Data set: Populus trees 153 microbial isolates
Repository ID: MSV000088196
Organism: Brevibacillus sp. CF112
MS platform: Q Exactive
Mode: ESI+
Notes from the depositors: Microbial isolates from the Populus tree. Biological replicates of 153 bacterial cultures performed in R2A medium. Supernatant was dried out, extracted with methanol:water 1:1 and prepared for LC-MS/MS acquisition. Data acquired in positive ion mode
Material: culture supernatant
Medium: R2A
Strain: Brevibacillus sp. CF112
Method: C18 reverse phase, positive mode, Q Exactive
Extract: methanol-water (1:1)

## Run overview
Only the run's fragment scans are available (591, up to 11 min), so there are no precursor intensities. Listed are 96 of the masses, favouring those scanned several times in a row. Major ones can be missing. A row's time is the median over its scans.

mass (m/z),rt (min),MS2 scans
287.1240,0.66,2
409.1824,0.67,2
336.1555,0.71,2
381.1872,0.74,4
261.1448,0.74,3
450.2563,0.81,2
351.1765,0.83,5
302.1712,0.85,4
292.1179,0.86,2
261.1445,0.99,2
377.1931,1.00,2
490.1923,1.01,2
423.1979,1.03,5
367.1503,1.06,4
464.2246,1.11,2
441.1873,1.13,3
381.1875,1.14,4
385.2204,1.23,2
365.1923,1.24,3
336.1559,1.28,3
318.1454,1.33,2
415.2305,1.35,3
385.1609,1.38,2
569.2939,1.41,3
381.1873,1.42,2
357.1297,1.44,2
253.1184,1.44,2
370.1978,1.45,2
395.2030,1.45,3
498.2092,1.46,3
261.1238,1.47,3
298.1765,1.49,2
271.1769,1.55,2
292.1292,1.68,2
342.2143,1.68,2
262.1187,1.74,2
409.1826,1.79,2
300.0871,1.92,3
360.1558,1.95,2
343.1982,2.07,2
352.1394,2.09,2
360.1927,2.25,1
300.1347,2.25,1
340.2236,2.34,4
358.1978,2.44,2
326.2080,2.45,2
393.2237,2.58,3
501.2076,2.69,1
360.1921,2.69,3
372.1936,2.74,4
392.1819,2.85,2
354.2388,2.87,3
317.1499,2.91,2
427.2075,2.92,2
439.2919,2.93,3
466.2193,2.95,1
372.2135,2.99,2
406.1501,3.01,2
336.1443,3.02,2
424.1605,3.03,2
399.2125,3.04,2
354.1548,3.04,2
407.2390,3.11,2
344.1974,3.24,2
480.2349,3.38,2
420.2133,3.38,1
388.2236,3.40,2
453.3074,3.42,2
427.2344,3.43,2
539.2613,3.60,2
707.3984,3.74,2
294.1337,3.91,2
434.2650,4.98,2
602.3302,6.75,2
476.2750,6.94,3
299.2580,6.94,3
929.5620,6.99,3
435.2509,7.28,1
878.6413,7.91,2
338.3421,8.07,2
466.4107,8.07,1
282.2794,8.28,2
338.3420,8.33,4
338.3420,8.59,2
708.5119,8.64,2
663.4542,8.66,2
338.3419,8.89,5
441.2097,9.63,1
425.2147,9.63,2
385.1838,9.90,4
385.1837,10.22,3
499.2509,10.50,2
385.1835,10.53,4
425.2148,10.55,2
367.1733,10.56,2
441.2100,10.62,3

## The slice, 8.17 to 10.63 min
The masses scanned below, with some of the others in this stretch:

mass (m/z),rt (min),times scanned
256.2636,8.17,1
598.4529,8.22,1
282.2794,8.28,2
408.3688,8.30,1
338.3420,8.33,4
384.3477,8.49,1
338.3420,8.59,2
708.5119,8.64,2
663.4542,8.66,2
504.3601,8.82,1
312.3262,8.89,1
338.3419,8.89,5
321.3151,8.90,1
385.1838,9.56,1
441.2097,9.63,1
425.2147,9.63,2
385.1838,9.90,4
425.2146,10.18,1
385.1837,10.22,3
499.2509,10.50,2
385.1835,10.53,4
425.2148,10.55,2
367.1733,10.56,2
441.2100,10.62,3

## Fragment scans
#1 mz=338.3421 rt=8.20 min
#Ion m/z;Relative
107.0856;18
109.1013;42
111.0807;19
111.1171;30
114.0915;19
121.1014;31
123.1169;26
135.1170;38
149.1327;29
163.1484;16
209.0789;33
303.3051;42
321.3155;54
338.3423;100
Level 3: C22H43NO | [M+H]+ | FA 22:1 amide or isomer.
Peak formulas, by exact mass: 338.3423 precursor | 321.3155 C22H41O+ loss of NH3 | 303.3051 C22H39+ loss of H2O + NH3 | 163.1484 C12H19+ | 149.1327 C11H17+ | 135.1170 C10H15+ | 123.1169 C9H15+ | 121.1014 C9H13+ | 114.0915 C6H12NO+ | 111.1171 C8H15+ | 109.1013 C8H13+ | 107.0856 C8H11+

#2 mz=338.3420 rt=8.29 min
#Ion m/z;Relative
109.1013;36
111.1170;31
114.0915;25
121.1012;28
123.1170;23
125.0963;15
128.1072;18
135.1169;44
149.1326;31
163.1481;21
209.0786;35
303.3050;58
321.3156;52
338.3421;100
Tentative: FA 22:1 amide (C22H43NO, [M+H]+).
Peak formulas, by exact mass: 338.3421 precursor | 321.3156 C22H41O+ loss of NH3 | 303.3050 C22H39+ loss of H2O + NH3 | 163.1481 C12H19+ | 149.1326 C11H17+ | 135.1169 C10H15+ | 128.1072 C7H14NO+ | 125.0963 C8H13O+ | 123.1170 C9H15+ | 121.1012 C9H13+ | 114.0915 C6H12NO+ | 111.1170 C8H15+ | 109.1013 C8H13+

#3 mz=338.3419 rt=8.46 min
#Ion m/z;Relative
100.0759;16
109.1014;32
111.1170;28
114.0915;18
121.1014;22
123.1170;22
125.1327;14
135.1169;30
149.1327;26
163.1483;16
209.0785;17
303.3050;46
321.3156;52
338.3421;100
Level 3: C22H43NO | [M+H]+ | FA 22:1 amide or isomer. Double-bond position and branching are not determined.
Peak formulas, by exact mass: 338.3421 precursor | 321.3156 C22H41O+ loss of NH3 | 303.3050 C22H39+ loss of H2O + NH3 | 163.1483 C12H19+ | 149.1327 C11H17+ | 135.1169 C10H15+ | 125.1327 C9H17+ | 123.1170 C9H15+ | 121.1014 C9H13+ | 114.0915 C6H12NO+ | 111.1170 C8H15+ | 109.1014 C8H13+

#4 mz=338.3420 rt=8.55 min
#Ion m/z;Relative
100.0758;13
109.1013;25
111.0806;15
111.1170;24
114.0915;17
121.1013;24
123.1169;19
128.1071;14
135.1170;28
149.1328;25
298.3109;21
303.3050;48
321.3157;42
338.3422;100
[M+H]+ of C22H43NO. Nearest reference: FA 22:1 amide; the fit is partial.
Peak formulas, by exact mass: 338.3422 precursor | 321.3157 C22H41O+ loss of NH3 | 303.3050 C22H39+ loss of H2O + NH3 | 149.1328 C11H17+ | 135.1170 C10H15+ | 128.1071 C7H14NO+ | 123.1169 C9H15+ | 121.1013 C9H13+ | 114.0915 C6H12NO+ | 111.1170 C8H15+ | 109.1013 C8H13+

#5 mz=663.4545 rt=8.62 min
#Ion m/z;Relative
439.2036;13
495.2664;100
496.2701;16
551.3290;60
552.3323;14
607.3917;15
Level 2: Tris(2,4-di-tert-butylphenyl)phosphate | C42H63O4P | [M+H]+ | CC(C)(C)c1ccc(OP(=O)(Oc2ccc(C(C)(C)C)cc2C(C)(C)C)Oc2ccc(C(C)(C)C)cc2C(C)(C)C)c(C(C)(C)C)c1.
Peak formulas, by exact mass: 607.3917 C38H56O4P+ loss of C4H8 | 551.3290 C34H48O4P+ | 495.2664 C30H40O4P+ | 439.2036 C26H32O4P+

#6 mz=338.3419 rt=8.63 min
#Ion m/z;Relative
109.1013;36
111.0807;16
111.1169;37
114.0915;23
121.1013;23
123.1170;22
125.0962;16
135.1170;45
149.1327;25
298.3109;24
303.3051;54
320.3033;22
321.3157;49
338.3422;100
[M+H]+ of C22H43NO. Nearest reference: FA 22:1 amide; the fit is partial. The chain is known only by its carbons and double bonds.
Peak formulas, by exact mass: 338.3422 precursor | 321.3157 C22H41O+ loss of NH3 | 303.3051 C22H39+ loss of H2O + NH3 | 149.1327 C11H17+ | 135.1170 C10H15+ | 125.0962 C8H13O+ | 123.1170 C9H15+ | 121.1013 C9H13+ | 114.0915 C6H12NO+ | 111.1169 C8H15+ | 109.1013 C8H13+

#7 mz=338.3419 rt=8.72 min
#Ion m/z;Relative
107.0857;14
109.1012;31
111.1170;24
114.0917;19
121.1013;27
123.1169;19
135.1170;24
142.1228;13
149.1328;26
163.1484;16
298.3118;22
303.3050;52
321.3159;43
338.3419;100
Tentative: FA 22:1 amide (C22H43NO, [M+H]+). The chain is known only by its carbons and double bonds.
Peak formulas, by exact mass: 338.3419 precursor | 321.3159 C22H41O+ loss of NH3 | 303.3050 C22H39+ loss of H2O + NH3 | 163.1484 C12H19+ | 149.1328 C11H17+ | 142.1228 C8H16NO+ | 135.1170 C10H15+ | 123.1169 C9H15+ | 121.1013 C9H13+ | 114.0917 C6H12NO+ | 111.1170 C8H15+ | 109.1012 C8H13+ | 107.0857 C8H11+

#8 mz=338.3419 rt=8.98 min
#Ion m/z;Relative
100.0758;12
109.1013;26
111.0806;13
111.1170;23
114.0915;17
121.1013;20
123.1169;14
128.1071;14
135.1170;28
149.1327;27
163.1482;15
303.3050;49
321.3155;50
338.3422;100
C22H43NO, seen as [M+H]+: FA 22:1 amide. Double-bond position and branching are not determined.
Peak formulas, by exact mass: 338.3422 precursor | 321.3155 C22H41O+ loss of NH3 | 303.3050 C22H39+ loss of H2O + NH3 | 163.1482 C12H19+ | 149.1327 C11H17+ | 135.1170 C10H15+ | 128.1071 C7H14NO+ | 123.1169 C9H15+ | 121.1013 C9H13+ | 114.0915 C6H12NO+ | 111.1170 C8H15+ | 109.1013 C8H13+

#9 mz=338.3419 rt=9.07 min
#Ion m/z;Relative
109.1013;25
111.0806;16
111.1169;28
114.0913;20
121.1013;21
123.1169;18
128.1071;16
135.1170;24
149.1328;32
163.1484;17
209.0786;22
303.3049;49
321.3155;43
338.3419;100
C22H43NO, [M+H]+: FA 22:1 amide or an isomer (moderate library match). Double-bond position and branching are not determined.
Peak formulas, by exact mass: 338.3419 precursor | 321.3155 C22H41O+ loss of NH3 | 303.3049 C22H39+ loss of H2O + NH3 | 163.1484 C12H19+ | 149.1328 C11H17+ | 135.1170 C10H15+ | 128.1071 C7H14NO+ | 123.1169 C9H15+ | 121.1013 C9H13+ | 114.0913 C6H12NO+ | 111.1169 C8H15+ | 109.1013 C8H13+

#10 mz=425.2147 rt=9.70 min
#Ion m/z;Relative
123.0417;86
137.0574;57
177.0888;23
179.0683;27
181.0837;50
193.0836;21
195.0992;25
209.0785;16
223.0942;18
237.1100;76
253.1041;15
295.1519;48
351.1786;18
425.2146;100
C20H34NaO8+; most likely C20H34O8 as [M+Na]+. No structure assigned.
Peak formulas, by exact mass: 425.2146 precursor | 351.1786 C17H28NaO6+ loss of C3H6O2 | 295.1519 C14H24NaO5+ | 253.1041 C11H18NaO5+ | 237.1100 C11H18NaO4+ | 223.0942 C10H16NaO4+ | 209.0785 C9H14NaO4+ | 195.0992 C9H16NaO3+ | 193.0836 C9H14NaO3+ | 181.0837 C8H14NaO3+ | 179.0683 C8H12NaO3+ | 177.0888 C9H14NaO2+ | 137.0574 C6H10NaO2+ | 123.0417 C5H8NaO2+

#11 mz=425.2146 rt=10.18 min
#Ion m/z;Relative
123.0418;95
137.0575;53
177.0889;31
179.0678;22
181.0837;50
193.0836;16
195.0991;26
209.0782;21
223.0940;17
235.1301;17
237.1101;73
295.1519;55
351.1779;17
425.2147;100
C20H34NaO8+; most likely C20H34O8 as [M+Na]+. No structure assigned.
Peak formulas, by exact mass: 425.2147 precursor | 351.1779 C17H28NaO6+ loss of C3H6O2 | 295.1519 C14H24NaO5+ | 237.1101 C11H18NaO4+ | 235.1301 C12H20NaO3+ | 223.0940 C10H16NaO4+ | 209.0782 C9H14NaO4+ | 195.0991 C9H16NaO3+ | 193.0836 C9H14NaO3+ | 181.0837 C8H14NaO3+ | 179.0678 C8H12NaO3+ | 177.0889 C9H14NaO2+ | 137.0575 C6H10NaO2+ | 123.0418 C5H8NaO2+

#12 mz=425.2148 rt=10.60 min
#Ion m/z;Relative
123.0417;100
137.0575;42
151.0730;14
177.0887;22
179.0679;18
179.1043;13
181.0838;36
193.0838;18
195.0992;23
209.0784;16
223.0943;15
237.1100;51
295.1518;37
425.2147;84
C20H34NaO8+; most likely C20H34O8 as [M+Na]+. No structure assigned.
Peak formulas, by exact mass: 425.2147 precursor | 295.1518 C14H24NaO5+ | 237.1100 C11H18NaO4+ | 223.0943 C10H16NaO4+ | 209.0784 C9H14NaO4+ | 195.0992 C9H16NaO3+ | 193.0838 C9H14NaO3+ | 181.0838 C8H14NaO3+ | 179.1043 C9H16NaO2+ | 179.0679 C8H12NaO3+ | 177.0887 C9H14NaO2+ | 151.0730 C7H12NaO2+ | 137.0575 C6H10NaO2+ | 123.0417 C5H8NaO2+

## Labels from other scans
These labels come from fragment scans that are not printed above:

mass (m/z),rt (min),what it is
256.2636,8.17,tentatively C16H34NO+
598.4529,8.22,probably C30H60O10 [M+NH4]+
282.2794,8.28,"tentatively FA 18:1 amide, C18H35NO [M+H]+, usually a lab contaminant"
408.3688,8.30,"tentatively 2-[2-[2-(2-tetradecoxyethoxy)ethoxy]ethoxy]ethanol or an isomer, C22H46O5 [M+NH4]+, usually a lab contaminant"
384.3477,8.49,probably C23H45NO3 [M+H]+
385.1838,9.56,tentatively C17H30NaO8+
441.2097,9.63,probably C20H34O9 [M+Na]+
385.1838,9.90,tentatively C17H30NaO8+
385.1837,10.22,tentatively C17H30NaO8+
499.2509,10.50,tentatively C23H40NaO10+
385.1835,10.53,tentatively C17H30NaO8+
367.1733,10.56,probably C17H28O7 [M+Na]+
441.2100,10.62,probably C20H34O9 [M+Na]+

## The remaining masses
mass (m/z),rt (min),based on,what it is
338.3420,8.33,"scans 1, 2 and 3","tentatively FA 22:1 amide or an isomer, C22H43NO [M+H]+, usually a lab contaminant"
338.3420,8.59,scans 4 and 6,"tentatively FA 22:1 amide or an isomer, C22H43NO [M+H]+, usually a lab contaminant"
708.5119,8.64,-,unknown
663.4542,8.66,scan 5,"putatively Tris(2,4-di-tert-butylphenyl)phosphate, C42H63O4P [M+H]+, usually a lab contaminant"
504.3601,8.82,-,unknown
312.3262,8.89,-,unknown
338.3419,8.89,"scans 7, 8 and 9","putatively FA 22:1 amide, C22H43NO [M+H]+, usually a lab contaminant"
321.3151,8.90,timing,"probably [M+H-NH3]+ of the molecule that gives 338.3419 (putatively FA 22:1 amide), usually a lab contaminant"
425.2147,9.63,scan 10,probably C20H34O8 [M+Na]+
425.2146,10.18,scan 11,probably C20H34O8 [M+Na]+
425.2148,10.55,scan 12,probably C20H34O8 [M+Na]+

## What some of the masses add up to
- At 8.89 min, 2 masses probably come from one molecule, putatively FA 22:1 amide (C22H43NO), usually a lab contaminant: 338.3419 [M+H]+ and 321.3151 [M+H-NH3]+.